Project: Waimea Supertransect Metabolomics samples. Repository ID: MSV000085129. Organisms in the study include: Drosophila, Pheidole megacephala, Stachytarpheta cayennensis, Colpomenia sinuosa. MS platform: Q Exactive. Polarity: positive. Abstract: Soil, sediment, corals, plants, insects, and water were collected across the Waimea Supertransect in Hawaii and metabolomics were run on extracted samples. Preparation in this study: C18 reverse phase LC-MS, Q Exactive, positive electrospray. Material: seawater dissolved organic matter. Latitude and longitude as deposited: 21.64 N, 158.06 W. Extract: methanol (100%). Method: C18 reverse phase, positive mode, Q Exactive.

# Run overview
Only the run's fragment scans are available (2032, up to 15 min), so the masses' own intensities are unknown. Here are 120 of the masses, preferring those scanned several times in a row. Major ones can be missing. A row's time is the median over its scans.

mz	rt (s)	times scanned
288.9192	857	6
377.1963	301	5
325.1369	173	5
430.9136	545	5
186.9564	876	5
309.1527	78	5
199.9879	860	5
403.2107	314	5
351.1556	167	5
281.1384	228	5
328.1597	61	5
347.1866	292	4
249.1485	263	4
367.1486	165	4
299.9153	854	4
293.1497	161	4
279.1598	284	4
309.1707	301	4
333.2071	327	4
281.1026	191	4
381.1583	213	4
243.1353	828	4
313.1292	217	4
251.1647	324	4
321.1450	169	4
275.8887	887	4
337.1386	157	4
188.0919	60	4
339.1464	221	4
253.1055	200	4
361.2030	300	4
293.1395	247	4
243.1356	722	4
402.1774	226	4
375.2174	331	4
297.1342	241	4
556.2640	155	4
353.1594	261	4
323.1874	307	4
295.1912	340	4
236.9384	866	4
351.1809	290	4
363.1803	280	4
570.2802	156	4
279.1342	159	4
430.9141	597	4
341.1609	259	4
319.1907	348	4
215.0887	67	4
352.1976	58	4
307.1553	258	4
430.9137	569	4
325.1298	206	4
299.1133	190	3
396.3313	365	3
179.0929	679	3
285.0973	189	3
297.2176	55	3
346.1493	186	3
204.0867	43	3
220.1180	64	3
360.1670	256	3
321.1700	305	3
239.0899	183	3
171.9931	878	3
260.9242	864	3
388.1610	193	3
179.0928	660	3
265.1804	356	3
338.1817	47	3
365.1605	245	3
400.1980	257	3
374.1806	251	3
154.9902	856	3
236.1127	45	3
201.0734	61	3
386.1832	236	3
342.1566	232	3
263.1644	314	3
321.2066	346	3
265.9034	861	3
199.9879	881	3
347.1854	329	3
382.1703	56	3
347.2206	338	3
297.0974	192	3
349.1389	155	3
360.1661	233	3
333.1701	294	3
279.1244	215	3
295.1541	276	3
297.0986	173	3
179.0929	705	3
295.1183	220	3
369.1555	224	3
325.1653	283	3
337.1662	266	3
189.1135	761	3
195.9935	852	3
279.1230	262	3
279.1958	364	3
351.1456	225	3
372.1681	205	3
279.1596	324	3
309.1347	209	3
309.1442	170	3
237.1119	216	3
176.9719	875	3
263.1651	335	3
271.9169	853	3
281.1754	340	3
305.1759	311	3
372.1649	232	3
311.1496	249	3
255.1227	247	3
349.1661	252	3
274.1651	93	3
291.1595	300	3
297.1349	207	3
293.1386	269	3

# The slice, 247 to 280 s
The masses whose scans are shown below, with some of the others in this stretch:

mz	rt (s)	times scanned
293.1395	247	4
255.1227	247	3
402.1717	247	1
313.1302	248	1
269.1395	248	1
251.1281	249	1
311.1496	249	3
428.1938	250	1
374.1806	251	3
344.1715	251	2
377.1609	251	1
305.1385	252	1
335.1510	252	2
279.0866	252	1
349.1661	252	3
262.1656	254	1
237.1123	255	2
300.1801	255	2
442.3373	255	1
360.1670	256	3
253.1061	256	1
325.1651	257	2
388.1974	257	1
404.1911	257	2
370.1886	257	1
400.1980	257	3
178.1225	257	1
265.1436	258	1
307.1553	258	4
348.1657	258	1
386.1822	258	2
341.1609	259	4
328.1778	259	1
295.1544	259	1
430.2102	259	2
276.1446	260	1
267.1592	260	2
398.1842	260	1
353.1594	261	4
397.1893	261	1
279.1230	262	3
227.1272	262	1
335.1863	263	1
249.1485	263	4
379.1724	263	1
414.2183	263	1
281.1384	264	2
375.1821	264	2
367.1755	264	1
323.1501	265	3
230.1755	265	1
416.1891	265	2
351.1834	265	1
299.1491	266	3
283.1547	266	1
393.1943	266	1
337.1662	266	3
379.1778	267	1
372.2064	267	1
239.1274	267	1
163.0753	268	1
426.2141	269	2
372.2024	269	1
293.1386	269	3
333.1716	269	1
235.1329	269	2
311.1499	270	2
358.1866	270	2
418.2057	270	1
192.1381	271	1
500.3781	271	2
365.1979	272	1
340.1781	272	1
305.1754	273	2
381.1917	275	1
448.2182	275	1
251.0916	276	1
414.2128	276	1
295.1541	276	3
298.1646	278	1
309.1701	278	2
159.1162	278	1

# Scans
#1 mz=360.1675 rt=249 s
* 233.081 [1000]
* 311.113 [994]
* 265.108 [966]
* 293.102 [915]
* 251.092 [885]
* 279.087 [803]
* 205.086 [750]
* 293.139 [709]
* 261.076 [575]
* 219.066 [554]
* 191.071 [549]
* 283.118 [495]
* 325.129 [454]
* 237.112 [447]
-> Ion C16H26NO8+, likely [M+NH4]+ of C16H22O8; structure open. Estimated probability 0.98.

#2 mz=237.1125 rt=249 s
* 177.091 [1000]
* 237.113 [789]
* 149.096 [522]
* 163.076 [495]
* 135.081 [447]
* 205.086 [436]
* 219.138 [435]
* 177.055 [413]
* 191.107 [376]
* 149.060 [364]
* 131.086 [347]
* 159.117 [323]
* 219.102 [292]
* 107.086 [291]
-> Ion formula C13H17O4+; adduct and structure open. Estimated probability 1.00.

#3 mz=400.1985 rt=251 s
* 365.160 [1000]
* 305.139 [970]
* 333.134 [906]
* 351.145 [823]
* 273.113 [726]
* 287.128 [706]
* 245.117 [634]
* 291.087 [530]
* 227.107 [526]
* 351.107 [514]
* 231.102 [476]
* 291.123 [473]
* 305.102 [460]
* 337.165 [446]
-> Ion C19H30NO8+, likely [M+NH4]+ of C19H26O8; structure open. Estimated probability 0.94.

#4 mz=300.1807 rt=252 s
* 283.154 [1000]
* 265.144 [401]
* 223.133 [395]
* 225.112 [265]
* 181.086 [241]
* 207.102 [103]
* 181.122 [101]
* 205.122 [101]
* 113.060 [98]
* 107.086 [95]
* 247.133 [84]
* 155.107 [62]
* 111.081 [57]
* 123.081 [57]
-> Ion C15H26NO5+, likely [M+NH4]+ of C15H22O5; structure open. Estimated probability 0.99.

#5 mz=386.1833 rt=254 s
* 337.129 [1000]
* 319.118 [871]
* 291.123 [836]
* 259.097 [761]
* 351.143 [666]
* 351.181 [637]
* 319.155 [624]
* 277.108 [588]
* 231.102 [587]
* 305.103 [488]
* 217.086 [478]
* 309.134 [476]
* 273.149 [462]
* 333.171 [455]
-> Ion C18H28NO8+, likely [M+NH4]+ of C18H24O8; structure open. Estimated probability 0.97.

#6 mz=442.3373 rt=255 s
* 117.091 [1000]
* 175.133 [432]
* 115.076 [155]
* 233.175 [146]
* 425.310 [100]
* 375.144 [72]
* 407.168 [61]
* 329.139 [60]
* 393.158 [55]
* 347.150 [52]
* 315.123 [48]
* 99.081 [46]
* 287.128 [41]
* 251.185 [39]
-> [M+NH4]+ of C21H44O8; best candidate, uncertain: PPG (7), CC(O)COC(C)COC(C)COC(C)COC(C)COC(C)COC(C)CO. Estimated probability 0.64.
Possible structures for C21H44O8 [M+NH4]+ (probability):
PPG (7), CC(O)COC(C)COC(C)COC(C)COC(C)COC(C)COC(C)CO 64%
CC(O)COCC(C)OCC(C)OCC(C)OCC(C)OCC(C)OCC(C)O 4%
something else 32%

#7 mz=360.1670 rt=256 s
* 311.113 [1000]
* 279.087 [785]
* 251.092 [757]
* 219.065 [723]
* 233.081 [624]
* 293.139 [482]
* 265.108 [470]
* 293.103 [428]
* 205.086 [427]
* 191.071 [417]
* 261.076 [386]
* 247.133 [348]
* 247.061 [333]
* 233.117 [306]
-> Ion C16H26NO8+, likely [M+NH4]+ of C16H22O8; structure open. Estimated probability 0.98.

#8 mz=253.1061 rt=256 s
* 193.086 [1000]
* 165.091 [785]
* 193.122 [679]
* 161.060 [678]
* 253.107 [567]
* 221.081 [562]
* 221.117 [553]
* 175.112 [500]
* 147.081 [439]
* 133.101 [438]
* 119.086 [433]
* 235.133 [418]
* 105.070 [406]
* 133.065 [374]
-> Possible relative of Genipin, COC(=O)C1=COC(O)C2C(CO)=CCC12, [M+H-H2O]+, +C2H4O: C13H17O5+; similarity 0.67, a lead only. Candidate ion formulas, none certain: C13H17O5+ 0.70. Top candidate: [M+H]+ of C13H16O5. Losses from the precursor: CH4O to 221.081, C2H4O2 to 193.086. Small ions: 133.101 C10H13+, 119.086 C9H11+, 105.070 C8H9+.

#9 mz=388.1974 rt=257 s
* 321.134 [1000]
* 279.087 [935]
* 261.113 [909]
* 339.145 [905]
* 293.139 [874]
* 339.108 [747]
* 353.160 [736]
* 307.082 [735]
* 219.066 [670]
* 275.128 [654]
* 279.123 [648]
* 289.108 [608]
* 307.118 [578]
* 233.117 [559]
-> Ion C18H30NO8+, likely [M+NH4]+ of C18H26O8; structure open. Estimated probability 0.76.

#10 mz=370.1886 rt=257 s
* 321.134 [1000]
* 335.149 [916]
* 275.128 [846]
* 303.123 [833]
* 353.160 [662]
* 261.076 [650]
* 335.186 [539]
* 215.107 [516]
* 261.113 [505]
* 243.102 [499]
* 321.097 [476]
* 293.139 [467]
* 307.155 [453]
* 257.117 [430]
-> Reads as metal adduct ion. Estimated probability 0.62.

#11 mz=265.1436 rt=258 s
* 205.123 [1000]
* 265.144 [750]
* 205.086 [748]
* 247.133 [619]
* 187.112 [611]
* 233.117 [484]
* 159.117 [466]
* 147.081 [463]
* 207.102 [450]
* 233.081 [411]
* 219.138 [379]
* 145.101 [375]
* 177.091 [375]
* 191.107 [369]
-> Ion formula C15H21O4+; adduct and structure open. Estimated probability 1.00.

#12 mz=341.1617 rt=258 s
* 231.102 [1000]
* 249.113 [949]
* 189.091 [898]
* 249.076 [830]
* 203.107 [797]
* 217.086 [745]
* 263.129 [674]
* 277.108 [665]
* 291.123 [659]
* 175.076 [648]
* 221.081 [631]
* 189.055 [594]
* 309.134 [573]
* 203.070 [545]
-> Ion C17H25O7+, likely [M+H]+ of C17H24O7; structure open. Estimated probability 0.93.

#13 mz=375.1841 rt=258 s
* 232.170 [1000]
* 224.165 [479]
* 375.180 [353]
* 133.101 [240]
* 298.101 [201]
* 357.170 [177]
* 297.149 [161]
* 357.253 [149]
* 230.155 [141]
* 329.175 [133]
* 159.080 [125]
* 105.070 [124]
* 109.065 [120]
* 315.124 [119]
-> Small ions: 133.101 C10H13+, 105.070 C8H9+.

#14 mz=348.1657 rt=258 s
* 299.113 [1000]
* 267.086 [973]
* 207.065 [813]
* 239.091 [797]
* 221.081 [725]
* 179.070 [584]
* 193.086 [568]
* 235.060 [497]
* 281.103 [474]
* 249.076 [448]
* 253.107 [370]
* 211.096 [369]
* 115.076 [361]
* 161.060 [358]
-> Ion C15H26NO8+, likely [M+NH4]+ of C15H22O8; structure open. Estimated probability 0.98. Likely class: Carboxylic acids and derivatives.

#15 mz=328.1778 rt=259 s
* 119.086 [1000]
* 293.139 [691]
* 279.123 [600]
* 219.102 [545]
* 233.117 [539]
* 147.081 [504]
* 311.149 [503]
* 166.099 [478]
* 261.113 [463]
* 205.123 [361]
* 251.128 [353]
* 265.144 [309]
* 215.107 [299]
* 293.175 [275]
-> Reads as metal adduct ion. Estimated probability 0.61.

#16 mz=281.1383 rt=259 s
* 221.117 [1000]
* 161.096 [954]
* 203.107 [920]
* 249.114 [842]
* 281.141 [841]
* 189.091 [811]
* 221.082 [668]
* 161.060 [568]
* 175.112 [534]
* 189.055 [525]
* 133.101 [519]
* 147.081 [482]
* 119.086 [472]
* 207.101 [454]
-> Ion formula C15H21O5+; adduct and structure open. Estimated probability 1.00.

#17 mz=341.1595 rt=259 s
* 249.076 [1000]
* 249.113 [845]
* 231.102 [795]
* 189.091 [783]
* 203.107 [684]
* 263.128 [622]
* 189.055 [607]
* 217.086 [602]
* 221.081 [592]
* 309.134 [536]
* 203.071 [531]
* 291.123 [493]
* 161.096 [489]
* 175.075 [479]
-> Ion C17H25O7+, likely [M+H]+ of C17H24O7; structure open. Estimated probability 0.94.

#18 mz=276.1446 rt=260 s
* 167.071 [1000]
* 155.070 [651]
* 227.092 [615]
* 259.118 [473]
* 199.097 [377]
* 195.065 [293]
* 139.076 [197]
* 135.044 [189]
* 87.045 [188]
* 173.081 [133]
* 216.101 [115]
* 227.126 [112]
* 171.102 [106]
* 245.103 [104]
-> Ion C12H22NO6+, likely [M+NH4]+ of C12H18O6; structure open. Estimated probability 0.99.

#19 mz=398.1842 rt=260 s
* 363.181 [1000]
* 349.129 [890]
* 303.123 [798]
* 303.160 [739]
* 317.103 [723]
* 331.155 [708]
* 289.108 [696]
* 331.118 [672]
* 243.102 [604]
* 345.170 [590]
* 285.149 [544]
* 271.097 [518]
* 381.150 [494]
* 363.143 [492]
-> Ion C19H28NO8+, likely [M+NH4]+ of C19H24O8; structure open. Estimated probability 0.95.

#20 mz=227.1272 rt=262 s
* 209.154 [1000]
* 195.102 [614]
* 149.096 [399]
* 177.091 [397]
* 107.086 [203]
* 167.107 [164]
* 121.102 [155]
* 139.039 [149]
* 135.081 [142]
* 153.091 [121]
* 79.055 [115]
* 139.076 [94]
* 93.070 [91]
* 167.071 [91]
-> Ion C12H19O4+, likely [M+H]+ of C12H18O4; structure open. Estimated probability 0.84.

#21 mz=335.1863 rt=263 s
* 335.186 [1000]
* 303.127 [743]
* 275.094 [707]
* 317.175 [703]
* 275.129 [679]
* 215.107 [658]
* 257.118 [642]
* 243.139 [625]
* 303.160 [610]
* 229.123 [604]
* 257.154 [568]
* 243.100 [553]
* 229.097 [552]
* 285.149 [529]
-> Best ion formula, uncertain: C19H27O5+. Estimated probability 0.81.

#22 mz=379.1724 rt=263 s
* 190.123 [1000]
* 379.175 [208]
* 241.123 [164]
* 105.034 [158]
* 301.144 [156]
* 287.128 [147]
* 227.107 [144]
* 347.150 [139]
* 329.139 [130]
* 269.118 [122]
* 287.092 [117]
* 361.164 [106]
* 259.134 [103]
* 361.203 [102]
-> Ion C20H27O7+, likely [M+H]+ of C20H26O7; structure open. Estimated probability 0.94.

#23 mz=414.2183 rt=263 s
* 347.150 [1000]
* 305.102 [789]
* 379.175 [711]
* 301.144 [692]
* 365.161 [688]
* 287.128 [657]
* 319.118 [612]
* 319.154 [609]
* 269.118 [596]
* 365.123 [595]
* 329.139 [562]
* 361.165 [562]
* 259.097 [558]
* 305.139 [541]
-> Probably not a sample metabolite as such: calcium adduct ion, CaC16H39N2O5Cl+. Estimated probability 0.52.

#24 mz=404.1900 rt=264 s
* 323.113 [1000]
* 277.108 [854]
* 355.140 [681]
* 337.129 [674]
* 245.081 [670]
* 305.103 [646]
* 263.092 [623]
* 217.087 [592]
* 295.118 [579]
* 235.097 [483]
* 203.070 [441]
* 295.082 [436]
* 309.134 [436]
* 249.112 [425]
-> Ion C18H30NO9+, likely [M+NH4]+ of C18H26O9; structure open. Estimated probability 0.90.

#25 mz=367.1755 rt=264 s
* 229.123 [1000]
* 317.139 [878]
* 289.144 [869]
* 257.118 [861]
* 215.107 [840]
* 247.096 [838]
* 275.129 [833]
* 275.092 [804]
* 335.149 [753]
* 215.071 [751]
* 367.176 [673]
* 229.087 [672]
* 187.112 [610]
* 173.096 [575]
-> Ion formula C19H27O7+; adduct and structure open. Estimated probability 0.98.

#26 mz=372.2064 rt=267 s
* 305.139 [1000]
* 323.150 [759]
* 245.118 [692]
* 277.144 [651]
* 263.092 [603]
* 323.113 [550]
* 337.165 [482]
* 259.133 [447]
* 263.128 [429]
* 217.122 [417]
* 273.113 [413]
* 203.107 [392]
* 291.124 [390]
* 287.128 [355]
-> Probably not a sample metabolite as such: calcium adduct ion, CaC17H34NO5+. Estimated probability 0.65.

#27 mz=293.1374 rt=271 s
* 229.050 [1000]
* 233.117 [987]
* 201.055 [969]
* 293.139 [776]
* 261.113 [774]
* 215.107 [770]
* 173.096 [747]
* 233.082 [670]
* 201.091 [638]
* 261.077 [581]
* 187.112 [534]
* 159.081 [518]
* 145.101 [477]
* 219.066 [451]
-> Best ion formula, uncertain: C16H21O5+. Estimated probability 0.82.

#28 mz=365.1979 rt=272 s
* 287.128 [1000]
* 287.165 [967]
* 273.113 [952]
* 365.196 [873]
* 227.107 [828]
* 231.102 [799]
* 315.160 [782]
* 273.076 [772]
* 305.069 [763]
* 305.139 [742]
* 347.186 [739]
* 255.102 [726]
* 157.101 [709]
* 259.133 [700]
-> Ion C20H29O6+, likely [M+H]+ of C20H28O6; structure open. Estimated probability 0.83.

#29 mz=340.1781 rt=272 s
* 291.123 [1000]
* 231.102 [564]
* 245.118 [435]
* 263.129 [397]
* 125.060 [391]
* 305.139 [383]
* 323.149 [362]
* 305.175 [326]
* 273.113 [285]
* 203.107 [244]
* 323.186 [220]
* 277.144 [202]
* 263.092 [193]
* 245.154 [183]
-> Unknown.

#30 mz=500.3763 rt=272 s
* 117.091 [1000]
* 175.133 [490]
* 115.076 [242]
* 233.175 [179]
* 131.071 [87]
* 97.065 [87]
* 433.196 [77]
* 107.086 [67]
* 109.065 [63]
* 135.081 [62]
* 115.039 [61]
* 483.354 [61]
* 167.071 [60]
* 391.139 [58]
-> [M+NH4]+ of C24H50O9; probably PPG (8), CC(O)COC(C)COC(C)COC(C)COC(C)COC(C)COC(C)COC(C)CO or a near isomer. Estimated probability 0.78. Likely class: Organooxygen compounds.
Possible structures for C24H50O9 [M+NH4]+ (probability):
PPG (8), CC(O)COC(C)COC(C)COC(C)COC(C)COC(C)COC(C)COC(C)CO 21%
something else 79%

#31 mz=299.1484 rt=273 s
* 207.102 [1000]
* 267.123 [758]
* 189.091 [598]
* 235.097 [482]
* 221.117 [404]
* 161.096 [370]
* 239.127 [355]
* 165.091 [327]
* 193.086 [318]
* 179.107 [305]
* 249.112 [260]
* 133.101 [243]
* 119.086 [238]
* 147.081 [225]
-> Ion C15H23O6+, likely [M+H]+ of C15H22O6; structure open. Estimated probability 0.89.

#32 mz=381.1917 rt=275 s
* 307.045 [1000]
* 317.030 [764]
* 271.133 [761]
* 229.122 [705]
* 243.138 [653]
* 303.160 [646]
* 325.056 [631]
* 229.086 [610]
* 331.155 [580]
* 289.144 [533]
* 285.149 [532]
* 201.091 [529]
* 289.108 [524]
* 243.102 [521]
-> Ion C20H29O7+, likely [M+H]+ of C20H28O7; structure open. Estimated probability 0.75.

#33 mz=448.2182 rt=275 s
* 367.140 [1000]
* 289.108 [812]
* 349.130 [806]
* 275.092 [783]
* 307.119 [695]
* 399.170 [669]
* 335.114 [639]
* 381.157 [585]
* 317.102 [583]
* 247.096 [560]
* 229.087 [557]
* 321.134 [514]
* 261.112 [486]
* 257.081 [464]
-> Best ion formula, uncertain: C20H34NO10+. Estimated probability 0.63.

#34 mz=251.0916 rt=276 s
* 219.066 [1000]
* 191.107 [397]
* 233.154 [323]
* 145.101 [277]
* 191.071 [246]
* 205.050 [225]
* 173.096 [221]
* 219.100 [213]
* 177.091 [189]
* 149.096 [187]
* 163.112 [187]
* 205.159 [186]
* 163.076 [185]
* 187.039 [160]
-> Best ion formula, uncertain: C13H15O5+. Estimated probability 0.86.

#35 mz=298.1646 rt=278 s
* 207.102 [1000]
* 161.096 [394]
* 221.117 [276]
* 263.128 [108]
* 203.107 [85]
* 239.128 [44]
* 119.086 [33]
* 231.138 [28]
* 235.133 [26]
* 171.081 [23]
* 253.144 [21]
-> Ion formula C15H24NO5+; adduct and structure open. Estimated probability 0.96.

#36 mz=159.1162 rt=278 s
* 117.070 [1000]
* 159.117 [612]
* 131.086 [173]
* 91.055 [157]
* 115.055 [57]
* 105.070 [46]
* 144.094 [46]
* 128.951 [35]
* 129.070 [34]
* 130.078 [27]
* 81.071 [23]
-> Ion formula C12H15+; adduct and structure open. Estimated probability 0.99.

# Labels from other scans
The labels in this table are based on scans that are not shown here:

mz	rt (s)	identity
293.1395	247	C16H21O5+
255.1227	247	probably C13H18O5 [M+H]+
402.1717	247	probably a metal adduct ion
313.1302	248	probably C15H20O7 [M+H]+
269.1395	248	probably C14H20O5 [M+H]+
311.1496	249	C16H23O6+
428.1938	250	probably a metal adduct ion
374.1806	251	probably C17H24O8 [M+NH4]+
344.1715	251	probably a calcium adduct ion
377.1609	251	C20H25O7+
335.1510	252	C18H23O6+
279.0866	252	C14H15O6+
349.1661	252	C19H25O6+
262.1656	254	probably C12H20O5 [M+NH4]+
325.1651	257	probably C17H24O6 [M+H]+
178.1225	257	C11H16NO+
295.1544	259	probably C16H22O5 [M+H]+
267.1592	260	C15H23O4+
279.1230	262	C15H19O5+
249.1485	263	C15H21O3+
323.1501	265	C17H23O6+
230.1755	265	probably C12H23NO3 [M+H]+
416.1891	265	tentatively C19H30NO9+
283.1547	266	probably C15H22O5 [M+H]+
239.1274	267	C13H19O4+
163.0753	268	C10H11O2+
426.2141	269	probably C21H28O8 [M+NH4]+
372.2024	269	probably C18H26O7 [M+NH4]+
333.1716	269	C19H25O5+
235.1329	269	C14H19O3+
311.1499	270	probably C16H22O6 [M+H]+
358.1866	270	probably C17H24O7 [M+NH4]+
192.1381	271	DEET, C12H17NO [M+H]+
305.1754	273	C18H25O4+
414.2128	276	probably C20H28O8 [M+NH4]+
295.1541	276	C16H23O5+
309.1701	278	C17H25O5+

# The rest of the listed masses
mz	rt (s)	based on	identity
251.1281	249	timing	probably [M+H-H2O]+ of the molecule that gives 269.1395 (C14H20O5)
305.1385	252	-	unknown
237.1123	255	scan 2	C13H17O4+
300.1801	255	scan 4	probably C15H22O5 [M+NH4]+
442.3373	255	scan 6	tentatively PPG (7), C21H44O8 [M+NH4]+, usually a lab contaminant
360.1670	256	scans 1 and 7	probably C16H22O8 [M+NH4]+
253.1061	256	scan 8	unknown
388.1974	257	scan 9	probably C18H26O8 [M+NH4]+
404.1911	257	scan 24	probably C18H26O9 [M+NH4]+
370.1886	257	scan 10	probably a metal adduct ion
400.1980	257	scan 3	probably C19H26O8 [M+NH4]+
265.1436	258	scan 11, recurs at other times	C15H21O4+ (perhaps background, or a peak's tail)
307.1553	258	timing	probably [M+H-H2O]+ of the molecule that gives 325.1651 (C17H24O6)
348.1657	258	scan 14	probably C15H22O8 [M+NH4]+
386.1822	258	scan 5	probably C18H24O8 [M+NH4]+
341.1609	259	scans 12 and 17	probably C17H24O7 [M+H]+
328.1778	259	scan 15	probably a metal adduct ion
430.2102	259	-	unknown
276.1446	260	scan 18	probably C12H18O6 [M+NH4]+
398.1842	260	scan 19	probably C19H24O8 [M+NH4]+
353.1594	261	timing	probably [M+H-H2O]+ of the molecule that gives 388.1974 (C18H26O8)
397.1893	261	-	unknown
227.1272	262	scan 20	probably C12H18O4 [M+H]+
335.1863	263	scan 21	tentatively C19H27O5+
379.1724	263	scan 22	probably C20H26O7 [M+H]+
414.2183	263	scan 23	probably a calcium adduct ion
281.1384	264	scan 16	C15H21O5+
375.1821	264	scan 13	unknown
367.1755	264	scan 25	C19H27O7+
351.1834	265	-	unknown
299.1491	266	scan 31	probably C15H22O6 [M+H]+
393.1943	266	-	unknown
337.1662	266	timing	probably [M+H-H2O]+ of the molecule that gives 372.2024 (C18H26O7)
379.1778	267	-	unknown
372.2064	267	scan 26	probably a calcium adduct ion
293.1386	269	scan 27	tentatively C16H21O5+
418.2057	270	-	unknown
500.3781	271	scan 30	likely PPG (8) or an isomer, C24H50O9 [M+NH4]+, usually a lab contaminant
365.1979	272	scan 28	probably C20H28O6 [M+H]+
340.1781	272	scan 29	unknown
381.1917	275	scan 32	probably C20H28O7 [M+H]+
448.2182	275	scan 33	tentatively C20H34NO10+
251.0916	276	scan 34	tentatively C13H15O5+
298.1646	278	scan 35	C15H24NO5+
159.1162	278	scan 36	C12H15+

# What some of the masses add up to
- At 248 s, 2 masses probably come from one molecule, C14H20O5: 269.1395 [M+H]+ and 251.1281 [M+H-H2O]+.
- At 257 s, 2 masses probably come from one molecule, C17H24O6: 325.1651 [M+H]+ and 307.1553 [M+H-H2O]+.
- At 257 s, 2 masses probably come from one molecule, C18H26O8: 388.1974 [M+NH4]+ and 353.1594 [M+H-H2O]+.
- At 269 s, 2 masses probably come from one molecule, C18H26O7: 372.2024 [M+NH4]+ and 337.1662 [M+H-H2O]+.